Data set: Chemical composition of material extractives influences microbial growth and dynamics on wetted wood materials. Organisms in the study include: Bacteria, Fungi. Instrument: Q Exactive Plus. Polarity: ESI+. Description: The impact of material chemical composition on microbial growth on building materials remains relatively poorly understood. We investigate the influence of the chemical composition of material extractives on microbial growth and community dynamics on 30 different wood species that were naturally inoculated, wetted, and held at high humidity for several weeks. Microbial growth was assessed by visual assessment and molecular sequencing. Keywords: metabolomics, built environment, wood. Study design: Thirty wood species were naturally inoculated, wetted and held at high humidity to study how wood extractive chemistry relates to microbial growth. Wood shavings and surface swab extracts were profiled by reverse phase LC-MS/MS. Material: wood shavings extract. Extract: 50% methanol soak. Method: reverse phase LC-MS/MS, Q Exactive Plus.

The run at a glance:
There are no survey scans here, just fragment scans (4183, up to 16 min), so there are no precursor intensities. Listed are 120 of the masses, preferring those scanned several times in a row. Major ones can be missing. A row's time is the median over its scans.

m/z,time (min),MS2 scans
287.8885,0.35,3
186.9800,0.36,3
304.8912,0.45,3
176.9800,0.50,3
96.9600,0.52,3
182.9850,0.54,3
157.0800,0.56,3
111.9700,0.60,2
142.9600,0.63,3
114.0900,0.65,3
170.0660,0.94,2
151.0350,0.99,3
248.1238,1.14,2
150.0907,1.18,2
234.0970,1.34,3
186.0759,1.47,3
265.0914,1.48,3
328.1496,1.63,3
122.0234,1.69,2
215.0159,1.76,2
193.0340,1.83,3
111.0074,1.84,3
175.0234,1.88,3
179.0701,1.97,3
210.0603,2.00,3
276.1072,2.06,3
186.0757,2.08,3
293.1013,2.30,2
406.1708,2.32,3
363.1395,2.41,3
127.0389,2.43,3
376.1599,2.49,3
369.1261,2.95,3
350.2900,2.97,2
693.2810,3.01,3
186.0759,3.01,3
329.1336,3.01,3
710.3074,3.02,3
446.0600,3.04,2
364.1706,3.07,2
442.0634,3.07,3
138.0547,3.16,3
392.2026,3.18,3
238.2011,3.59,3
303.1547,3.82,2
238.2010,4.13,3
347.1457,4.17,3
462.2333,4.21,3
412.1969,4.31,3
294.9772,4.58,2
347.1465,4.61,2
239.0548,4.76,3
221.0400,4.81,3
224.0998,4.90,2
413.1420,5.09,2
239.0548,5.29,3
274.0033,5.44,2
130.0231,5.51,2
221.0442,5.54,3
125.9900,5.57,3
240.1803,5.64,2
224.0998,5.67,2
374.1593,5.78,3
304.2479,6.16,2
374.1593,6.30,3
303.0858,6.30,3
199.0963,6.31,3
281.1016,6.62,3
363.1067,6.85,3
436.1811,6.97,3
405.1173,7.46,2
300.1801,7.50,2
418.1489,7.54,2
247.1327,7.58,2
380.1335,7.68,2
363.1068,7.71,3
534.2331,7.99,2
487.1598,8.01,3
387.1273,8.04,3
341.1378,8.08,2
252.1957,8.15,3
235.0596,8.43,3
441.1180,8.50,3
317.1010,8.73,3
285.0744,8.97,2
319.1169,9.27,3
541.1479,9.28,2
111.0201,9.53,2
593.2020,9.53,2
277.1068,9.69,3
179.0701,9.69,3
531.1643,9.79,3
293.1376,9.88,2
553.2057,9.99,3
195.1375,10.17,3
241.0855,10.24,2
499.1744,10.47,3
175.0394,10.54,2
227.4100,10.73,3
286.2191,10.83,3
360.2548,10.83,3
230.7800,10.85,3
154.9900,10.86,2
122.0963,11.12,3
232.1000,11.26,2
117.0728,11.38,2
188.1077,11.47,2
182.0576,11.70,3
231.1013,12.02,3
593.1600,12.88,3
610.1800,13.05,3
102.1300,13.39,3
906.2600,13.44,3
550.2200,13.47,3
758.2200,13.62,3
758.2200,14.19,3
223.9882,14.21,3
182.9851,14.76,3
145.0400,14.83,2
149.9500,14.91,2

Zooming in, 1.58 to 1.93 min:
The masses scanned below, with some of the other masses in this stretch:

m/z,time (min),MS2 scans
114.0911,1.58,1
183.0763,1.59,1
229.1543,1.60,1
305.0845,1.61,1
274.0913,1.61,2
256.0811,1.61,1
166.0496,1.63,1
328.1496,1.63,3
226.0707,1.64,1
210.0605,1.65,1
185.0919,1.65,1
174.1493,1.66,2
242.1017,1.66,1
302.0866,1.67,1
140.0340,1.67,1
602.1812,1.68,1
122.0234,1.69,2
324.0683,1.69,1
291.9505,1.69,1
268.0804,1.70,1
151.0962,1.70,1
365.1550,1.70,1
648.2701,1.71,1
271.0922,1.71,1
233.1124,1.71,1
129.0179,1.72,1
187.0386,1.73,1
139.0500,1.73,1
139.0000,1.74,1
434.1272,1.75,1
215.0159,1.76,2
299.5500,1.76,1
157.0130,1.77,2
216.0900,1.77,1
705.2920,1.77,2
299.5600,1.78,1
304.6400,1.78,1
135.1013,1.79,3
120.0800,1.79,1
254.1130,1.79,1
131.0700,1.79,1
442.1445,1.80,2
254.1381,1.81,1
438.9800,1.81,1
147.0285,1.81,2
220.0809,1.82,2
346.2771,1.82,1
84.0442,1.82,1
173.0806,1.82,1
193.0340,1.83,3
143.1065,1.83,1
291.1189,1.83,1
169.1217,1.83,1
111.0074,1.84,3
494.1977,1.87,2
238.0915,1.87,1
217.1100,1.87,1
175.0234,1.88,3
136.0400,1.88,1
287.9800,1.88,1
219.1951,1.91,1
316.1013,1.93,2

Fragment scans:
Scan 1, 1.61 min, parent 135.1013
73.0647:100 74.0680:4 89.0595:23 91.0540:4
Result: Likely 2-(2-Ethoxyethoxy)ethanol, CCOCCOCCO (C6H14O3, [M+H]+). Estimated probability 0.80. Class: Organooxygen compounds.
Ranked candidates for C6H14O3 [M+H]+: 80% 2-(2-Ethoxyethoxy)ethanol, CCOCCOCCO | 20% not listed
Assigned peaks: 89.0595 C4H9O2+ (loss of C2H6O) | 73.0647 C4H9O+ (*CCOCC)

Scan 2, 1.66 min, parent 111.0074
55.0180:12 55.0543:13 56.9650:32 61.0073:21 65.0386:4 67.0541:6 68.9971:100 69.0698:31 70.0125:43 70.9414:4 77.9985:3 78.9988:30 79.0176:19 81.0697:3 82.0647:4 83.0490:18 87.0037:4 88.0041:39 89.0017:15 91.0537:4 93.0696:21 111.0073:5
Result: Ion formula C5H3O3+; adduct and structure open. May be an in-source fragment.

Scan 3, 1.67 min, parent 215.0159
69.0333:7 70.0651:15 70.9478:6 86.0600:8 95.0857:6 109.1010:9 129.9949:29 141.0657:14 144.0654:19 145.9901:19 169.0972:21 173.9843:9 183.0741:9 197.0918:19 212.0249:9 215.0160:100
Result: No confident match or formula.

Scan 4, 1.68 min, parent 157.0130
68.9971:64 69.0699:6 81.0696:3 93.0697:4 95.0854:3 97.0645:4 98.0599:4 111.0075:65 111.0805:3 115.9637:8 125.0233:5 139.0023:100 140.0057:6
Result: Ion formula C6H5O5+; adduct and structure open. May be an in-source fragment. Estimated probability 1.00.
Assigned peaks: 111.0075 C5H3O3+ (loss of CH2O2) | 68.9971 C3HO2+ (loss of C3H4O3)

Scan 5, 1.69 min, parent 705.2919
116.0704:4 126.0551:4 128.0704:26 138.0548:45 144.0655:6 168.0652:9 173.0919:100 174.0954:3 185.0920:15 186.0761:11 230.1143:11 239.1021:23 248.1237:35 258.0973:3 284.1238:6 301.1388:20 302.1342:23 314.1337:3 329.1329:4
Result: Ion formula C28H45N6O15+; adduct and structure open. Estimated probability 0.99. Class: Carboxylic acids and derivatives.
Assigned peaks: 302.1342 C12H20N3O6+ | 284.1238 C12H18N3O5+ | 248.1237 C9H18N3O5+ | 230.1143 C9H16N3O4+ | 185.0920 C8H13N2O3+ | 173.0919 C7H13N2O3+ | 168.0652 C8H10NO3+ | 144.0655 C6H10NO3+ | 138.0548 C7H8NO2+ | 128.0704 C6H10NO2+ | 126.0551 C6H8NO2+

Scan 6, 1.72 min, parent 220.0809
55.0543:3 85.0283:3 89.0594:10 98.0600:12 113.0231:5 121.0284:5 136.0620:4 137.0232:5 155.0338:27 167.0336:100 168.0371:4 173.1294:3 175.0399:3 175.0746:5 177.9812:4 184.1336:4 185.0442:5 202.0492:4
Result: Ion C8H14NO6+, likely [M+NH4]+ of C8H10O6; structure open. Estimated probability 0.96.
Ranked candidates for C8H10O6 [M+NH4]+: 48% 5-(1,2,3-trihydroxypropyl)furan-2-carboxylic acid, O=C(O)c1ccc(C(O)C(O)CO)o1 | 10% 6-(1,2-dihydroxyethyl)oxepane-3,4,5-trione, O=C1COCC(C(O)CO)C(=O)C1=O | 6% O=C1C=C2C(O)C(CO)OC(O)C2O1 | 36% not listed
Assigned peaks: 185.0442 C8H9O5+ (loss of H2O + NH3) | 167.0336 C8H7O4+ (loss of 2 H2O + NH3) | 155.0338 C7H7O4+ | 137.0232 C7H5O3+ | 121.0284 C7H5O2+ | 113.0231 C5H5O3+ (loss of C3H9NO3) | 89.0594 C4H9O2+ (loss of C4H5NO4)

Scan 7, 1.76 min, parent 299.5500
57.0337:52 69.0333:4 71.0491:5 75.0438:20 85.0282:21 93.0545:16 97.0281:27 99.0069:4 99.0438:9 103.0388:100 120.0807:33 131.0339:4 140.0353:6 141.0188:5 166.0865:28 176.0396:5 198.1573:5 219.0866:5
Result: By mass alone: 93.0545 C3H9O3+, 75.0438 C3H7O2+, 57.0337 C3H5O+.

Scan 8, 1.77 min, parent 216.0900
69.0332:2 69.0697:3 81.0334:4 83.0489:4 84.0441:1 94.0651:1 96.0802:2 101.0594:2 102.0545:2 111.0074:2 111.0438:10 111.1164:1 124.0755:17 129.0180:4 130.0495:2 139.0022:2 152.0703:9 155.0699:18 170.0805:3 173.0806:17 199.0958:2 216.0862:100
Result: By mass alone: 94.0651 C6H8N+, 69.0697 C5H9+.

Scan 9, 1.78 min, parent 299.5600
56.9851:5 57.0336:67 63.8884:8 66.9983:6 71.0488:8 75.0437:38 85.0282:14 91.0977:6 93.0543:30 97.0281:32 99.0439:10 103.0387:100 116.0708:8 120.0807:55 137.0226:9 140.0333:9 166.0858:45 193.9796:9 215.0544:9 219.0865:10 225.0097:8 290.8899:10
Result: By mass alone: 93.0543 C3H9O3+, 75.0437 C3H7O2+, 57.0336 C3H5O+.

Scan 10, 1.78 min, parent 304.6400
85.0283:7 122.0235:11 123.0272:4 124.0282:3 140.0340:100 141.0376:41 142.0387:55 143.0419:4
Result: By mass alone: 85.0283 C4H5O2+.

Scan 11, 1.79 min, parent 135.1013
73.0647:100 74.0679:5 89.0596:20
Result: Likely 2-(2-Ethoxyethoxy)ethanol, CCOCCOCCO (C6H14O3, [M+H]+). Estimated probability 0.80. Class: Organooxygen compounds.
Ranked candidates for C6H14O3 [M+H]+: 80% 2-(2-Ethoxyethoxy)ethanol, CCOCCOCCO | 20% not listed
Assigned peaks: 89.0596 C4H9O2+ (loss of C2H6O) | 73.0647 C4H9O+ (*CCOCC)

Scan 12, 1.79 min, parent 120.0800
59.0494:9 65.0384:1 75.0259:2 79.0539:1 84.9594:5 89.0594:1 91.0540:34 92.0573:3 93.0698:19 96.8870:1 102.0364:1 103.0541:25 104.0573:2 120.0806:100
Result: Ion formula C8H10N+; adduct and structure open. Estimated probability 1.00.
Assigned peaks: 120.0806 precursor | 103.0541 C8H7+ (loss of NH3) | 93.0698 C7H9+ (loss of HCN) | 91.0540 C7H7+ (loss of CH3N) | 65.0384 C5H5+ (loss of C3H5N)

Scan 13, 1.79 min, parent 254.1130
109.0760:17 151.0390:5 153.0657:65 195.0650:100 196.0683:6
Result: Ion formula C11H16N3O4+; adduct and structure open. Estimated probability 0.90.
Assigned peaks: 195.0650 C10H11O4+ (loss of CH5N3) | 153.0657 C7H9N2O2+ (loss of C4H7NO2) | 151.0390 C8H7O3+ (loss of C3H9N3O) | 109.0760 C6H9N2+ (loss of C5H7NO4)

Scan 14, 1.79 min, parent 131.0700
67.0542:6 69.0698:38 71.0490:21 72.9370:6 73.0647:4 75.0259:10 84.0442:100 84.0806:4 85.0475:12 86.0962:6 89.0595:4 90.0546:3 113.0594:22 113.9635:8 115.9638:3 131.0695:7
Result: Ion formula C6H11O3+; adduct and structure open. May be an in-source fragment.

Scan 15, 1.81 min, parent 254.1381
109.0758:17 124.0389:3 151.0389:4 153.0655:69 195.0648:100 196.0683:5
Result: Ion formula C11H21NNaO4+; adduct and structure open. This ion alone may not settle the call. Some main peaks are unassigned, so the spectrum may be mixed.

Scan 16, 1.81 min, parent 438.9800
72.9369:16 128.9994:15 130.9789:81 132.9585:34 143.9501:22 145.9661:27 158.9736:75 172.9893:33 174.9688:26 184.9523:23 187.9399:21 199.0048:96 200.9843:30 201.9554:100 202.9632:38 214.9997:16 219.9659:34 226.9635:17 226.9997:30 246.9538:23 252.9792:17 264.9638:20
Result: Likely inorganic or metal-containing ion. Estimated probability 0.80.

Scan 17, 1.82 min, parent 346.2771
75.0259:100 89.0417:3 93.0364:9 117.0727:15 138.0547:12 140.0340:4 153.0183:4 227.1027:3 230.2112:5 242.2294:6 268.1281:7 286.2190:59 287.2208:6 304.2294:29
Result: Neutral losses: C3H6 to 304.2294. Formula candidates: C19H40NO2S+, score 0.19.

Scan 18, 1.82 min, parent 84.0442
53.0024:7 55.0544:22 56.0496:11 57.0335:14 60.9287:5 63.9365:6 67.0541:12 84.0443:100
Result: Ion formula C4H6NO+; adduct and structure open. A better scan would help confirm this.

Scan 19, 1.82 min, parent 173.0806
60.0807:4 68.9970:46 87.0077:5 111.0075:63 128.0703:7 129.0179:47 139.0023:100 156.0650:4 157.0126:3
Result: Ion formula probably C8H13O4+. Estimated probability 0.79.
Assigned peaks: 129.0179 C5H5O4+ (loss of C3H8) | 111.0075 C5H3O3+ | 87.0077 C3H3O3+ (loss of C5H10O) | 68.9970 C3HO2+ (loss of C5H12O2)

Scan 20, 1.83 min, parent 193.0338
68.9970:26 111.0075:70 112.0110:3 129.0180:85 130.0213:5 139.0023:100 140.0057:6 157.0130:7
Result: Neutral formula C6H8O7 ([M+H]+); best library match Citric acid, SMILES O=C(O)CC(O)(CC(=O)O)C(=O)O. Belongs to Organic acids and derivatives > Carboxylic acids and derivatives.
Assigned peaks: 157.0130 C6H5O5+ (loss of 2 H2O) | 129.0180 C5H5O4+ (loss of CH2O2 + H2O) | 111.0075 C5H3O3+ | 68.9970 C3HO2+ (loss of C3H8O5)

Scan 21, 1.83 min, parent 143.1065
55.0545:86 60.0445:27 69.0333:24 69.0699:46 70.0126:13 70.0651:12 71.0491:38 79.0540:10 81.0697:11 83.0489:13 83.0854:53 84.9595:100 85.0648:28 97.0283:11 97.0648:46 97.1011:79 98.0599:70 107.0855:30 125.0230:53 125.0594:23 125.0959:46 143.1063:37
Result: Neutral losses: H2O to 125.0959, CH2O2 to 97.1011, C2H6O to 97.0648, C2H4O2 to 83.0854. By mass alone: 97.1011 C7H13+, 83.0854 C6H11+, 81.0697 C6H9+, 70.0651 C4H8N+, 69.0699 C5H9+, 55.0545 C4H7+.

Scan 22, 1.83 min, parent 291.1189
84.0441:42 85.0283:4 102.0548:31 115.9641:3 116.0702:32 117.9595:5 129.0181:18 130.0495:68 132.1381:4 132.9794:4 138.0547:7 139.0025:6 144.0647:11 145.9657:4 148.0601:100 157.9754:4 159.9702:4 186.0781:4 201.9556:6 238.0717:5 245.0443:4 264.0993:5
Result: Tentatively CC(O)C(=O)NC(C)C(=O)NC(CCC(=O)O)C(=O)O or a related isomer (C11H18N2O7, [M+H]+). Estimated probability 0.65. Class: Carboxylic acids and derivatives.
Assigned peaks: 238.0717 C11H12NO5+ (loss of 2 H2O + NH3) | 148.0601 C5H10NO4+ (loss of C6H9NO3) | 144.0647 C6H10NO3+ (loss of C5H9NO4) | 138.0547 C7H8NO2+ (loss of C4H11NO5) | 130.0495 C5H8NO3+ (loss of C6H11NO4) | 129.0181 C5H5O4+ (loss of C6H14N2O3) | 116.0702 C5H10NO2+ (loss of C6H9NO5) | 102.0548 C4H8NO2+ (loss of C7H11NO5) | 84.0441 C4H6NO+

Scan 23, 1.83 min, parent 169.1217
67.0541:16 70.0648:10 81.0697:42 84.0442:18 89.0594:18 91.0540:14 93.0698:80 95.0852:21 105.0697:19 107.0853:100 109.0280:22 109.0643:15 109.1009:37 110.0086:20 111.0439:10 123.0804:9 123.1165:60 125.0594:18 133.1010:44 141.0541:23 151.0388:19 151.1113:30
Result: Ion C10H17O2+, likely [M+H]+ of C10H16O2; structure open. Estimated probability 0.93.
Assigned peaks: 151.1113 C10H15O+ (loss of H2O) | 133.1010 C10H13+ (loss of 2 H2O) | 125.0594 C7H9O2+ (loss of C3H8) | 123.1165 C9H15+ (loss of CH2O2) | 123.0804 C8H11O+ (loss of C2H6O) | 111.0439 C6H7O2+ (loss of C4H10) | 109.1009 C8H13+ (loss of C2H4O2) | 109.0643 C7H9O+ (loss of C3H8O) | 107.0853 C8H11+ (loss of C2H6O2) | 105.0697 C8H9+ | 95.0852 C7H11+ (loss of C3H6O2) | 93.0698 C7H9+ (loss of C3H8O2) | 91.0540 C7H7+ | 81.0697 C6H9+ (loss of C4H8O2) | 67.0541 C5H7+ (loss of C5H10O2)

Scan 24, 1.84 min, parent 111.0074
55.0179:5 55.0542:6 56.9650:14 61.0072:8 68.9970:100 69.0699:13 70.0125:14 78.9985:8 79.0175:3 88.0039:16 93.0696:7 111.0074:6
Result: Ion formula C5H3O3+; adduct and structure open. May be an in-source fragment. Estimated probability 0.93.
Assigned peaks: 111.0074 precursor | 68.9970 C3HO2+ (loss of C2H2O) | 55.0179 C3H3O+ (loss of C2O2)

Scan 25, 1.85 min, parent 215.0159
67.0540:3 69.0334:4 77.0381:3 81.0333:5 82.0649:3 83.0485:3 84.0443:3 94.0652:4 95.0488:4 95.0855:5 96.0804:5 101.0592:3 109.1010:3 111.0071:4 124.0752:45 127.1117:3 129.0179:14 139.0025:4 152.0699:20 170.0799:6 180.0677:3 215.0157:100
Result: Comes out with scan 20, and the two masses fit one molecule, C6H8O7, as [M+H]+ there and [M+Na]+ here. The ion is then C6H8NaO7+.

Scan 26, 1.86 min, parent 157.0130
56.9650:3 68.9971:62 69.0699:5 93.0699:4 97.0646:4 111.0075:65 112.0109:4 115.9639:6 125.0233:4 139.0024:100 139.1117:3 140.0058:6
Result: Appears at about the same time as scan 20, and the two masses fit one molecule, C6H8O7, as [M+H]+ there and [M+H-2H2O]+ here. That would make the ion C6H5O5+.
Assigned peaks: 111.0075 C5H3O3+ (loss of CH2O2) | 68.9971 C3HO2+ (loss of C3H4O3)

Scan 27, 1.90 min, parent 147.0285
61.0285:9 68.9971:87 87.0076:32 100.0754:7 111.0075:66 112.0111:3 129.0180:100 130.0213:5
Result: Likely Acetonedicarboxylic acid, O=C(O)CC(=O)CC(=O)O (C5H6O5, [M+H]+). Estimated probability 0.81.
Ranked candidates for C5H6O5 [M+H]+: 81% Acetonedicarboxylic acid, O=C(O)CC(=O)CC(=O)O | 19% not listed
Assigned peaks: 129.0180 C5H5O4+ (loss of H2O) | 111.0075 C5H3O3+ (loss of 2 H2O) | 87.0076 C3H3O3+ (loss of C2H4O2) | 68.9971 C3HO2+ (loss of C2H6O3) | 61.0285 C2H5O2+ (loss of C3H2O3)

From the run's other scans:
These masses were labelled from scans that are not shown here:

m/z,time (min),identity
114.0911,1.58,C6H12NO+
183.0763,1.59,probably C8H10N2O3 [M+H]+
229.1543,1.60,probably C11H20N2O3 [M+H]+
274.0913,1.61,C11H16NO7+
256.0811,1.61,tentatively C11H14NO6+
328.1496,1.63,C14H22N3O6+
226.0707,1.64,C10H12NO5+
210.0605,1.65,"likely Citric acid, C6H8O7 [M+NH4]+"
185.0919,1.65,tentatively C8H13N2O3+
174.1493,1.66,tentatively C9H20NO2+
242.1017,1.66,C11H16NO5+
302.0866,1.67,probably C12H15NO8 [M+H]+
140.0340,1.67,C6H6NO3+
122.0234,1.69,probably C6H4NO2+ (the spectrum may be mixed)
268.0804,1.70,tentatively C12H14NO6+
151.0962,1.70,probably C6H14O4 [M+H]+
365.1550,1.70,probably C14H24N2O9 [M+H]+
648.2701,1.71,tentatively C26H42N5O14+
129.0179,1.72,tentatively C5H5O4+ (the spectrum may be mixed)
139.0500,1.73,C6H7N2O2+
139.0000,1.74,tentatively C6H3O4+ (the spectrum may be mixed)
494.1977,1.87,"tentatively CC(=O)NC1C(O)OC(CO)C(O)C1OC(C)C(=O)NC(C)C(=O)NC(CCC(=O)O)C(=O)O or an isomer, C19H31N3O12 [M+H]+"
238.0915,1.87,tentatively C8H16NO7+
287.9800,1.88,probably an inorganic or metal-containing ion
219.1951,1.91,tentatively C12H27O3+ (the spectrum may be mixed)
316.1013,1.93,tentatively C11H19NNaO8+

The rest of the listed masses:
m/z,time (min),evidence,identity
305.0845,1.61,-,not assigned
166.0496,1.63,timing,probably [M+H-NH3]+ of the molecule that gives 183.0763 (C8H10N2O3)
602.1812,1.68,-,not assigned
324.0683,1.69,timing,probably [M+Na]+ of the molecule that gives 302.0866 (C12H15NO8)
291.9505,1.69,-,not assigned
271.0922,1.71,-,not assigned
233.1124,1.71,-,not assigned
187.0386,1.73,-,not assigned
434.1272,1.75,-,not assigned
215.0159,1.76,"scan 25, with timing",probably [M+Na]+ of the molecule that gives 193.0340 (putatively Citric acid)
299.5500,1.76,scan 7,not assigned
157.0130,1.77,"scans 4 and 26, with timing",probably [M+H-2H2O]+ of the molecule that gives 193.0340 (putatively Citric acid)
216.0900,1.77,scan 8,not assigned
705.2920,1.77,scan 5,C28H45N6O15+
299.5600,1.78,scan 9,not assigned
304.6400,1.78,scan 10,not assigned
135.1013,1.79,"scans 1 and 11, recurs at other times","likely 2-(2-Ethoxyethoxy)ethanol, C6H14O3 [M+H]+, usually a lab contaminant (perhaps background, or a peak's tail)"
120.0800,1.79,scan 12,C8H10N+
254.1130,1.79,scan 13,C11H16N3O4+
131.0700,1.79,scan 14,probably C6H11O3+
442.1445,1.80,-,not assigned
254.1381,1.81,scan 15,probably C11H21NNaO4+ (the spectrum may be mixed)
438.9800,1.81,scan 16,probably an inorganic or metal-containing ion
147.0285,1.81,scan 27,"likely Acetonedicarboxylic acid, C5H6O5 [M+H]+"
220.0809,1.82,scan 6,probably C8H10O6 [M+NH4]+
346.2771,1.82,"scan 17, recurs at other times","not assigned (perhaps background, or a peak's tail)"
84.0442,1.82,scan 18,probably C4H6NO+
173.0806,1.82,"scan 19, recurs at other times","tentatively C8H13O4+ (perhaps background, or a peak's tail)"
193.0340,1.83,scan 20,"putatively Citric acid, C6H8O7 [M+H]+"
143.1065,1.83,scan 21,not assigned
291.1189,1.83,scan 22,"tentatively CC(O)C(=O)NC(C)C(=O)NC(CCC(=O)O)C(=O)O or an isomer, C11H18N2O7 [M+H]+"
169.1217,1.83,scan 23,probably C10H16O2 [M+H]+
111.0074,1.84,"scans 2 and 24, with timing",probably [M+H-2H2O]+ of the molecule that gives 147.0285 (likely Acetonedicarboxylic acid)
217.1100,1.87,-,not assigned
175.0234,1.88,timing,probably [M+H-H2O]+ of the molecule that gives 193.0340 (putatively Citric acid)
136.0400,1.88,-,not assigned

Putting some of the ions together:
- At 1.59 min, 2 masses probably come from one molecule, C8H10N2O3: 183.0763 [M+H]+ and 166.0496 [M+H-NH3]+.
- At 1.67 min, 2 masses probably come from one molecule, C12H15NO8: 302.0866 [M+H]+ and 324.0683 [M+Na]+.
- At 1.81 min, 2 masses probably come from one molecule, likely Acetonedicarboxylic acid (C5H6O5): 147.0285 [M+H]+ and 111.0074 [M+H-2H2O]+.
- At 1.83 min, 4 masses probably come from one molecule, putatively Citric acid (C6H8O7): 193.0340 [M+H]+, 215.0159 [M+Na]+, 175.0234 [M+H-H2O]+ and 157.0130 [M+H-2H2O]+.